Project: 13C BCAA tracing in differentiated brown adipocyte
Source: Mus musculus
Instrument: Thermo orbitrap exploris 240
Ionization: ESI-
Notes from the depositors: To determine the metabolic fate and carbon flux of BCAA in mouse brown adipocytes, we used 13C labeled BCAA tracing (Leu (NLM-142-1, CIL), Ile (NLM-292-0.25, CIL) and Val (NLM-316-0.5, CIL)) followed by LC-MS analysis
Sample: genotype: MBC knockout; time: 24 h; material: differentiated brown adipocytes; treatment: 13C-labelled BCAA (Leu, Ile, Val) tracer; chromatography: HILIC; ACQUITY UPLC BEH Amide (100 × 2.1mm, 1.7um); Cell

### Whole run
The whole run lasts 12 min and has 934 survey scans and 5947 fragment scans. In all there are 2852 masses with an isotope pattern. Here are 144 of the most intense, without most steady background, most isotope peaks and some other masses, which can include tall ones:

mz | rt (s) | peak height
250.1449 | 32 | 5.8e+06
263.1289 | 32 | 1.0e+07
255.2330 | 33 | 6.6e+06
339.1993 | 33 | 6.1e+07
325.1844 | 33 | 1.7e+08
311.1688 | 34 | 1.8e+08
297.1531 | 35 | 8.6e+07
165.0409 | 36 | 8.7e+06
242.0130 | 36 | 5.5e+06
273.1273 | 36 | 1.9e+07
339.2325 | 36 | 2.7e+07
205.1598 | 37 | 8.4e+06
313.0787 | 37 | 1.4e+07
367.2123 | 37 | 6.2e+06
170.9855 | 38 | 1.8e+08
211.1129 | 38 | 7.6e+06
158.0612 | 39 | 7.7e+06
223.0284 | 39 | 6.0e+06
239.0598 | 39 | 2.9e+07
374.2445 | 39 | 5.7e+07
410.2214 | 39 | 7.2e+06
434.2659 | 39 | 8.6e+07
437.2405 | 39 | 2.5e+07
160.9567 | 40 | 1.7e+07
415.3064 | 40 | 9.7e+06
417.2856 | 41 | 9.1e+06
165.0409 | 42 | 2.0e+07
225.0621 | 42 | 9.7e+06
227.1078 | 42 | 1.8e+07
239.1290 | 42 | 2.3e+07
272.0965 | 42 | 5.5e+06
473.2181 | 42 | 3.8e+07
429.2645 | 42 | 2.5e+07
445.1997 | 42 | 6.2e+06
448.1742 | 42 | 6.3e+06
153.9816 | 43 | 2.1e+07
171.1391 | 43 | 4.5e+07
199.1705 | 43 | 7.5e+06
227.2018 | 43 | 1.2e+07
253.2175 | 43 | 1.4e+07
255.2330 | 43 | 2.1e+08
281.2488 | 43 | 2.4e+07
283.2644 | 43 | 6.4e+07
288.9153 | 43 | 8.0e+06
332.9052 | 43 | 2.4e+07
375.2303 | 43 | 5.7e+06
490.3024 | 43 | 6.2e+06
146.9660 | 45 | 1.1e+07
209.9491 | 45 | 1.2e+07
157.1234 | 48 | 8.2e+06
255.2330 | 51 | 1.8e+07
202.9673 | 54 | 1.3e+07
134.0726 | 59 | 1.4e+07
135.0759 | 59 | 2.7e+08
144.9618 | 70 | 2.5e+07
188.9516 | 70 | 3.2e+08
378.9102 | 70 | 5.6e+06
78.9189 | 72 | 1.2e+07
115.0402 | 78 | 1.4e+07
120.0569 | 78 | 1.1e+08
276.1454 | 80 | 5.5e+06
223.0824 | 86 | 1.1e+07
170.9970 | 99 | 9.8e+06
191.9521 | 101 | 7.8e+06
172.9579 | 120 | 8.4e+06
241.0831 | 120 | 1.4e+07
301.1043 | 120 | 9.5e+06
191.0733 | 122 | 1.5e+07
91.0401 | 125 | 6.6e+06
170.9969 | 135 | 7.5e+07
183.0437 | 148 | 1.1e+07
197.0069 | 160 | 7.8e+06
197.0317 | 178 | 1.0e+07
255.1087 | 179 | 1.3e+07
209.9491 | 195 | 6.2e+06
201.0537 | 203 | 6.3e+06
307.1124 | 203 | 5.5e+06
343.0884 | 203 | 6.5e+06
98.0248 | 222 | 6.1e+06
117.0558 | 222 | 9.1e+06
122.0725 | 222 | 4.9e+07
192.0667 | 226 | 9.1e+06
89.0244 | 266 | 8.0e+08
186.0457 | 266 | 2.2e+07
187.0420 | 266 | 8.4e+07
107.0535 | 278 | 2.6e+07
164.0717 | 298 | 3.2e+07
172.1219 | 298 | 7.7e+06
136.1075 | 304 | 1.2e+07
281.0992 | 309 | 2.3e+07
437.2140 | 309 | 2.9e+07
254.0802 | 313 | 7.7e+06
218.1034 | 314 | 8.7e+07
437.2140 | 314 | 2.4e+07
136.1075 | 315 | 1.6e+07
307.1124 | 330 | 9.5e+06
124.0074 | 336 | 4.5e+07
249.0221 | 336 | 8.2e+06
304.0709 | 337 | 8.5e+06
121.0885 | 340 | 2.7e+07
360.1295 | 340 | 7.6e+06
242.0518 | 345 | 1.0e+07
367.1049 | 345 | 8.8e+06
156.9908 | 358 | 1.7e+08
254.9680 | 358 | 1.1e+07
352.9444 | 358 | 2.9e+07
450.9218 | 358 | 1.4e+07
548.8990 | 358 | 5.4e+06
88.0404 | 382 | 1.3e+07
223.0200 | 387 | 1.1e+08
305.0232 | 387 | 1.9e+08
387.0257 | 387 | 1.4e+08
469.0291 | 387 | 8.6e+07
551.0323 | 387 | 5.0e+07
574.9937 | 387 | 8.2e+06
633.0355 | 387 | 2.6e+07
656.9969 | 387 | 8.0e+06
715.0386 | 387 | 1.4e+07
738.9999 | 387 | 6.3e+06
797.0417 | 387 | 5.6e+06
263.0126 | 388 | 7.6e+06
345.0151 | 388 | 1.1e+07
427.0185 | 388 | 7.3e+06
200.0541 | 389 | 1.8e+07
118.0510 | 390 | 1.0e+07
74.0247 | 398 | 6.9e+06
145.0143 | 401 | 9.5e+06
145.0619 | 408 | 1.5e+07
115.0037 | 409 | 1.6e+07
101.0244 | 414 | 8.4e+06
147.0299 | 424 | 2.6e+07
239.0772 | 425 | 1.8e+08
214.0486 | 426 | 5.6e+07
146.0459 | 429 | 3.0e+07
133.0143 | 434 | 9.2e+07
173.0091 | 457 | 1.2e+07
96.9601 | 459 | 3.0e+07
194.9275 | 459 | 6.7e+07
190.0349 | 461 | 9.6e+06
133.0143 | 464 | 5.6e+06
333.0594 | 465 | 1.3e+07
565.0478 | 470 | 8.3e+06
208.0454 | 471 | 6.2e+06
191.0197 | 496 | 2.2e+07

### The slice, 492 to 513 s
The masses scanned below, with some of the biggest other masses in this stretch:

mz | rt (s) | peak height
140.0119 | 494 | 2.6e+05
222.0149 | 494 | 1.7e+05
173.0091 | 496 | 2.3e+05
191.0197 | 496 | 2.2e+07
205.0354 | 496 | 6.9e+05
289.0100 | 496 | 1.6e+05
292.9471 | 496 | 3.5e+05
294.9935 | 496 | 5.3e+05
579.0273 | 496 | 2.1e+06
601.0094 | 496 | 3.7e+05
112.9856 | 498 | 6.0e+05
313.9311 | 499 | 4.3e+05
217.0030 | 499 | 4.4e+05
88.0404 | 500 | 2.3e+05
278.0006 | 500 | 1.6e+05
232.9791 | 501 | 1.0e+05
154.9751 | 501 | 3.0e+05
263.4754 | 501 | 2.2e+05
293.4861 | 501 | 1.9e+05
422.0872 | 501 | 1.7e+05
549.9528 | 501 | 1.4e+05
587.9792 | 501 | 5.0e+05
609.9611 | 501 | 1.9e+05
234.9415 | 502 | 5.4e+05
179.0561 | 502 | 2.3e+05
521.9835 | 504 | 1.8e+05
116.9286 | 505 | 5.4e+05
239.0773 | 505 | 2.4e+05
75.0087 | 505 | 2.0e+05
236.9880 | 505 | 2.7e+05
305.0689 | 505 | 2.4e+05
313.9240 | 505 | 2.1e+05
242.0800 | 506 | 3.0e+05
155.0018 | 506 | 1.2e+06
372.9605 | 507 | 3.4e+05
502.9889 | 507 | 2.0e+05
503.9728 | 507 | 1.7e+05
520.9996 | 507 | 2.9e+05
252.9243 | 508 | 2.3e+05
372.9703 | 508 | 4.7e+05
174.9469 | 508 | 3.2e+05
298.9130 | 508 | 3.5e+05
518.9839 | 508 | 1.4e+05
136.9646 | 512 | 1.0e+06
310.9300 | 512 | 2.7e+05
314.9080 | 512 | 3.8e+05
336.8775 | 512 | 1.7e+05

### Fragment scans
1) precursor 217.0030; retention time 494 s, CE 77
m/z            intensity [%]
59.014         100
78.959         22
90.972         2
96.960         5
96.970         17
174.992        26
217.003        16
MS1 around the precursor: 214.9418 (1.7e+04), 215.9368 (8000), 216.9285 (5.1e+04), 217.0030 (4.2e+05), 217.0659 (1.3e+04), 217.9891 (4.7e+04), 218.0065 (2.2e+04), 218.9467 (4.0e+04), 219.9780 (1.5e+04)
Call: Neutral losses: C2H2O to 174.992. By mass alone: 59.014 C2H3O2-. Ranked ion formulas (unconfirmed): C4H11O6P2-, score 0.31. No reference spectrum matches.

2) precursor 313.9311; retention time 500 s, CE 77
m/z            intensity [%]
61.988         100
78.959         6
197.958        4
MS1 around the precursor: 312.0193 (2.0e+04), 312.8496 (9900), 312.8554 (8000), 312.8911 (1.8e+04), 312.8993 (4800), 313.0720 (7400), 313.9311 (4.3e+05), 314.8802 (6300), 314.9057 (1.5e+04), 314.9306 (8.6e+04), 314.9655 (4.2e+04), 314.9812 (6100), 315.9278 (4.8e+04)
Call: Likely inorganic or metal-containing ion. A better scan would help confirm this.

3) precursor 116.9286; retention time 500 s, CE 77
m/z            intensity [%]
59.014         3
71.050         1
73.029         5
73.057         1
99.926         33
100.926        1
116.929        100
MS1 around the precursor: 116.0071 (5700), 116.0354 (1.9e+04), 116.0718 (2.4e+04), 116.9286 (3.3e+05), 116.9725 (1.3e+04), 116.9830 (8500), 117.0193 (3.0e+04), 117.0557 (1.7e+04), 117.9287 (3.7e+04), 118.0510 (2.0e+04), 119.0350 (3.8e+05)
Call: Formula: undetermined. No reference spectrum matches.

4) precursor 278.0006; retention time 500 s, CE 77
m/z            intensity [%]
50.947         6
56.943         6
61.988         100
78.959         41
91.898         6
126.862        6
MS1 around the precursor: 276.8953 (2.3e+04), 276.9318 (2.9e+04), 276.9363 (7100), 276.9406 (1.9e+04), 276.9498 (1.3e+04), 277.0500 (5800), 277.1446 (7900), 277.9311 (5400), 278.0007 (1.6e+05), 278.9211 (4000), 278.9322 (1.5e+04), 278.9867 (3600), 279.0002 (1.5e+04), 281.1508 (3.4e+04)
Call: Likely inorganic or metal-containing ion.

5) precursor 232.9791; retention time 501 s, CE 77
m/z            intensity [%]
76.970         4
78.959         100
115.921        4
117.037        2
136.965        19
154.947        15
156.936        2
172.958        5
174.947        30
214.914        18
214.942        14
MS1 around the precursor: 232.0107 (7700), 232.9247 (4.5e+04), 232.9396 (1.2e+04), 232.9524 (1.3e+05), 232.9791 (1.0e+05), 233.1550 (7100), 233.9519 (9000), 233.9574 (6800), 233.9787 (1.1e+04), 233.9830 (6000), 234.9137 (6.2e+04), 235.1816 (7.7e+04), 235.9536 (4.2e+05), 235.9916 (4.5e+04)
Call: Likely inorganic or metal-containing ion. The spectrum may be mixed.

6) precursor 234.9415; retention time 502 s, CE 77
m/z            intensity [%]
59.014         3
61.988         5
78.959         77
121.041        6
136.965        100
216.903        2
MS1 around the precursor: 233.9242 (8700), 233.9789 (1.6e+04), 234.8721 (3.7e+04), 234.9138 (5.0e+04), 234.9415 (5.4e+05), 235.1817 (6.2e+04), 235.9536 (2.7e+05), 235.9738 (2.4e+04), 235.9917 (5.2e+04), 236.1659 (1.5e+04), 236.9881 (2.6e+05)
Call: Likely formula C2H6O9P2 ([M-H]-, ion C2H5O9P2-).
Candidates for C2H6O9P2 [M-H]-, with the chance of each: phosphono 2-phosphonooxyacetate, O=C(COP(=O)(O)O)OP(=O)(O)O: 0.19 | O=C(O)COP(=O)(O)OP(=O)(O)O (in silico): 0.07 | O=C(O)C(OP(=O)(O)O)P(=O)(O)O (in silico): 0.03 | none of these: 0.71
Fragment ions: 78.959 = O3P- | 136.965 = C2H2O5P- (loss of H3PO4)

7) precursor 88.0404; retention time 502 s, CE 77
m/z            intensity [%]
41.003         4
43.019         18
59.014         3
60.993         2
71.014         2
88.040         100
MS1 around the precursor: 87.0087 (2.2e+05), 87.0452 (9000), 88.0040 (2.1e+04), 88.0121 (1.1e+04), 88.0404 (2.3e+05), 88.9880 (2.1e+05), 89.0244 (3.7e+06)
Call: [M-H]- of C3H7NO2; best candidate, uncertain: Lactamide, CC(O)C(N)=O.
Candidates for C3H7NO2 [M-H]-, with the chance of each: Lactamide, CC(O)C(N)=O: 0.66 | Alanine, CC(N)C(=O)O: 0.04 | none of these: 0.30
Fragment ions: 41.003 = C2HO- (loss of CH5NO) | 43.019 = C2H3O- (loss of CH3NO) | 59.014 = C2H3O2- (loss of CH3N) | 71.014 = C3H3O2- (loss of NH3) | 88.040 = C3H6NO2- (precursor)

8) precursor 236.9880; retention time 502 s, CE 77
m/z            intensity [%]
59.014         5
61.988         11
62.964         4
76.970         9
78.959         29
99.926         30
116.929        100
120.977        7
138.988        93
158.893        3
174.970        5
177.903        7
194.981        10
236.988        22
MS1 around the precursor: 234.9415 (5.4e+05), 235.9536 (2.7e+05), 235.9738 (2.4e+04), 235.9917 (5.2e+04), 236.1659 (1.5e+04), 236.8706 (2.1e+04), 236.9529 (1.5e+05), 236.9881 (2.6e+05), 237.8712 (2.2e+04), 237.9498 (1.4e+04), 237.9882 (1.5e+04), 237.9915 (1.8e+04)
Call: Likely inorganic or metal-containing ion.

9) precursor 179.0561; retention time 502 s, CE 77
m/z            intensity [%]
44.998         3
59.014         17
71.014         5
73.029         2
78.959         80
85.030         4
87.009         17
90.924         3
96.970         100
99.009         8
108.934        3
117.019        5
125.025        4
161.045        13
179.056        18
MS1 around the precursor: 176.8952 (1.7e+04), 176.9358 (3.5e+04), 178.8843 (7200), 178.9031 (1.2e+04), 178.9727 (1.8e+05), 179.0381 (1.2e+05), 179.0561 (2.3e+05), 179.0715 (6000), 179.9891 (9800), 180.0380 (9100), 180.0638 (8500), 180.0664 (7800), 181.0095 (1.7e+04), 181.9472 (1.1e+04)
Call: The ion is C6H11O6-. Much of the strong signal is not assigned to this ion. The spectrum may be mixed.

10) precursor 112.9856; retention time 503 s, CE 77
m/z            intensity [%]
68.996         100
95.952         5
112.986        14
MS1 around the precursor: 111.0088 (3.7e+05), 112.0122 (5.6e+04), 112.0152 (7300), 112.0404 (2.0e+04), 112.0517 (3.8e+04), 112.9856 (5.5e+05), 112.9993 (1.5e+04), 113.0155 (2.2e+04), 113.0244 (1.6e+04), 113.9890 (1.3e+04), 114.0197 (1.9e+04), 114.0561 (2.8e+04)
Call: Likely Trifluoroacetic acid, O=C(O)C(F)(F)F (C2HF3O2, [M-H]-). Class: Carboxylic acids and derivatives.
Candidates for C2HF3O2 [M-H]-, with the chance of each: Trifluoroacetic acid, O=C(O)C(F)(F)F: 0.82 | none of these: 0.18
Fragment ions: 68.996 = CF3- (loss of CO2) | 112.986 = C2F3O2- (precursor)

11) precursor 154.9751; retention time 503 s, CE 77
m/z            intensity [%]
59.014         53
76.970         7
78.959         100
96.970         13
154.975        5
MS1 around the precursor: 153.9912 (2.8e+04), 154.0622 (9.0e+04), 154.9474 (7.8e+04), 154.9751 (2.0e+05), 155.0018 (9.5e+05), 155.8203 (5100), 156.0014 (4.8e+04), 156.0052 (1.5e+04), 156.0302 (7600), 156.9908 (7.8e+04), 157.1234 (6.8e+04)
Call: [M-H]- of C2H5O6P; best candidate, uncertain: 2-Phosphoglycolic Acid, O=C(O)COP(=O)(O)O. The spectrum may be mixed.
Candidates for C2H5O6P [M-H]-, with the chance of each: 2-Phosphoglycolic Acid, O=C(O)COP(=O)(O)O: 0.70 | none of these: 0.30
Fragment ions: 59.014 = C2H3O2- (loss of HO4P) | 78.959 = O3P- (loss of C2H4O3) | 96.970 = H2O4P- (loss of C2H2O2) | 154.975 = C2H4O6P- (precursor)

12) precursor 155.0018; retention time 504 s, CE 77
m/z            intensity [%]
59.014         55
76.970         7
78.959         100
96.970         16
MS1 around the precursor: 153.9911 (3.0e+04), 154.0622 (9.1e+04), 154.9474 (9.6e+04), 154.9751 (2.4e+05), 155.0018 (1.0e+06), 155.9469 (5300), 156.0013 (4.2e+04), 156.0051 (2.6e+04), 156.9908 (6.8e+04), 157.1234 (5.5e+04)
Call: Likely inorganic or metal-containing ion.

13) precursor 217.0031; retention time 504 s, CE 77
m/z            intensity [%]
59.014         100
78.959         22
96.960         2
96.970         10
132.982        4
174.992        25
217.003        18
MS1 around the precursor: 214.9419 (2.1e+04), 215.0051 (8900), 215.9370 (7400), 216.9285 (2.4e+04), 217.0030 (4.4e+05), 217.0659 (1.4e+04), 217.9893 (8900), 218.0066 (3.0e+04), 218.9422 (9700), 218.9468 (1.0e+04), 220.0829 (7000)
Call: Neutral losses: C2H2O to 174.992. By mass alone: 59.014 C2H3O2-. Ranked ion formulas (unconfirmed): C4H11O6P2-, score 0.21. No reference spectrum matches.

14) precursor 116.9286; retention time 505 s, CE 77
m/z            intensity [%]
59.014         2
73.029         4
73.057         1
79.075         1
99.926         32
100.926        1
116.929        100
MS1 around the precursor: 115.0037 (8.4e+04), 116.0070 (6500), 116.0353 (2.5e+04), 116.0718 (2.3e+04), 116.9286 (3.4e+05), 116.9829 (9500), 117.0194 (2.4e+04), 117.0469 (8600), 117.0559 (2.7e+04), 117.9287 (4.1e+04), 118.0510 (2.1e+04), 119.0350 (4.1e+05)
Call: Formula: undetermined. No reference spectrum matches.

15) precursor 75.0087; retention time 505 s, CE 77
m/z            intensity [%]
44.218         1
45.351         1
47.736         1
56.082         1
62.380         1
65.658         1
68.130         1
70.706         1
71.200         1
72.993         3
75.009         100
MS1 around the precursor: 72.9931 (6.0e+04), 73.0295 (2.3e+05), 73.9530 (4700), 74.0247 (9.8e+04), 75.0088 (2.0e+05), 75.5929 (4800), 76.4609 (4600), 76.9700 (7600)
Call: The ion is C2H3O3-. A better scan would help confirm this.

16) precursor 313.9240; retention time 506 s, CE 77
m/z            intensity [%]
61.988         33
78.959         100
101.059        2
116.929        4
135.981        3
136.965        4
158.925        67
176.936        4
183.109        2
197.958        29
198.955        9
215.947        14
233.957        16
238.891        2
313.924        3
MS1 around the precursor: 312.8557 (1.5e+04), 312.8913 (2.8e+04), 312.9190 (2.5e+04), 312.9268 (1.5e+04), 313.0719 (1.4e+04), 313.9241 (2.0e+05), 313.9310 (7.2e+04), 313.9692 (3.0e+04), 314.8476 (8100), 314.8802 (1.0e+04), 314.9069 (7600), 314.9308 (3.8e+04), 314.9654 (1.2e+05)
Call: Neutral losses: HPO3 to 233.957, H3PO4 to 215.947. Formula: undetermined. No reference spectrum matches.

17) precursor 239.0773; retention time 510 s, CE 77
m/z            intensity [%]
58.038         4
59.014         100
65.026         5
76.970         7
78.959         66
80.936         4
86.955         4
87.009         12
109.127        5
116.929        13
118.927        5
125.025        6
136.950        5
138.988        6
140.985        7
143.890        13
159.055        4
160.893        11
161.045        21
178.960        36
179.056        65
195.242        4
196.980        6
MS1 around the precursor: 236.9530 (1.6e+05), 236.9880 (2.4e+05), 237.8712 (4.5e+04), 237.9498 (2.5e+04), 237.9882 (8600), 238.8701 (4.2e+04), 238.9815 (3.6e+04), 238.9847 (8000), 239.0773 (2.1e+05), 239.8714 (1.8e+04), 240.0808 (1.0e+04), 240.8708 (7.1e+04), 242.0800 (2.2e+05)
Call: The ion is C8H15O8-.
Candidates for C6H12O6 [M+CH3COO]-, with the chance of each: myo-Inositol, OC1C(O)C(O)C(O)C(O)C1O: 0.41 | none of these: 0.59
Fragment ions: 59.014 = C2H3O2- | 87.009 = C3H3O3- | 125.025 = C6H5O3- | 161.045 = C6H9O5- (loss of C2H6O3) | 179.056 = C6H11O6- (loss of C2H4O2)

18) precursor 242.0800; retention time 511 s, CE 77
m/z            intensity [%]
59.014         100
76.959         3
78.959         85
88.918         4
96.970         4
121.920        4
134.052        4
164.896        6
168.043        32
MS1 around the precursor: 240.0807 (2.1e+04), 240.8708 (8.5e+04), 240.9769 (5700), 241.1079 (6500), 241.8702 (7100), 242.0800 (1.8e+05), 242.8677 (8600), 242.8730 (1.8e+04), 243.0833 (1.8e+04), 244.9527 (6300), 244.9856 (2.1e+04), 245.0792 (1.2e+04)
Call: The ion is C7H17NO6P-.
Fragment ions: 59.014 = C2H3O2- | 78.959 = O3P- | 96.970 = H2O4P- | 168.043 = C4H11NO4P- (loss of C3H6O2)

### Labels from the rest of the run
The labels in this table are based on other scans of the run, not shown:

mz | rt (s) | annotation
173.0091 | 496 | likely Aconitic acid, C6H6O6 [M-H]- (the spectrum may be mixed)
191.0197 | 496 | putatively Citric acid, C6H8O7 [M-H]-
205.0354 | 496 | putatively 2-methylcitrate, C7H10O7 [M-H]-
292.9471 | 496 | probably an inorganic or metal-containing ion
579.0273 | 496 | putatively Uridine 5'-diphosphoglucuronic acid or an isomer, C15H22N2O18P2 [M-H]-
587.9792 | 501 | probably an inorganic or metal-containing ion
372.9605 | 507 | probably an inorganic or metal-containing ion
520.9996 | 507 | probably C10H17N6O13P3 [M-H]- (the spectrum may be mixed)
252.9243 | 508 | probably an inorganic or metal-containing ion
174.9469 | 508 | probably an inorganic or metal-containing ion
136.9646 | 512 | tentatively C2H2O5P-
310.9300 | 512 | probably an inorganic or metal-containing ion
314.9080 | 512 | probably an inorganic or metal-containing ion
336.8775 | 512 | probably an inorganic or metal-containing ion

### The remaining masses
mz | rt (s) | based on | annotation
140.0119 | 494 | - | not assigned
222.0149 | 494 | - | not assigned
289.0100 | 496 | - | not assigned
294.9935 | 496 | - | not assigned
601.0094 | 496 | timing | probably [M+Na-2H]- of the molecule that gives 579.0273 (putatively Uridine 5'-diphosphoglucuronic acid or an isomer)
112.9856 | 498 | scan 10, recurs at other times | likely Trifluoroacetic acid, C2HF3O2 [M-H]-, usually a lab contaminant (perhaps background, or a peak's tail)
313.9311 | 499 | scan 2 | probably an inorganic or metal-containing ion
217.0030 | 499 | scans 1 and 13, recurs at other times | not assigned (perhaps background, or a peak's tail)
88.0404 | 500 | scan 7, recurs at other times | tentatively Lactamide, C3H7NO2 [M-H]- (perhaps background, or a peak's tail)
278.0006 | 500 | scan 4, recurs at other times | probably an inorganic or metal-containing ion (perhaps background, or a peak's tail)
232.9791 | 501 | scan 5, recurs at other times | probably an inorganic or metal-containing ion (perhaps background, or a peak's tail)
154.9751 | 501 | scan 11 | tentatively 2-Phosphoglycolic Acid, C2H5O6P [M-H]- (the spectrum may be mixed)
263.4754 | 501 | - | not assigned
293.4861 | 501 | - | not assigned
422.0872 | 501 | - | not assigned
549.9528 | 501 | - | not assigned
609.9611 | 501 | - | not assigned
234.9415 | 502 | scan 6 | probably C2H6O9P2 [M-H]-
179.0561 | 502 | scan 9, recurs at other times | probably C6H11O6- (the spectrum may be mixed) (perhaps background, or a peak's tail)
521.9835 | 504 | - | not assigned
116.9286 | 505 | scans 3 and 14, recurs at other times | not assigned (perhaps background, or a peak's tail)
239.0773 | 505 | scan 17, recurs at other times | C8H15O8- (perhaps background, or a peak's tail)
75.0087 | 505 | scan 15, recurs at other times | probably C2H3O3- (perhaps background, or a peak's tail)
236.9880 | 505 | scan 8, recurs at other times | probably an inorganic or metal-containing ion (perhaps background, or a peak's tail)
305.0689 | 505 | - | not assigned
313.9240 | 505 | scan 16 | not assigned
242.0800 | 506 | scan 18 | C7H17NO6P-
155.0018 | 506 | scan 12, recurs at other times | probably an inorganic or metal-containing ion (perhaps background, or a peak's tail)
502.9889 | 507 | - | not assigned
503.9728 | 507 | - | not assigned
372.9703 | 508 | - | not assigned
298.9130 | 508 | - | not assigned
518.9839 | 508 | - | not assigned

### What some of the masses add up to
- At 496 s, 2 masses probably come from one molecule, putatively Uridine 5'-diphosphoglucuronic acid or an isomer (C15H22N2O18P2): 579.0273 [M-H]- and 601.0094 [M+Na-2H]-.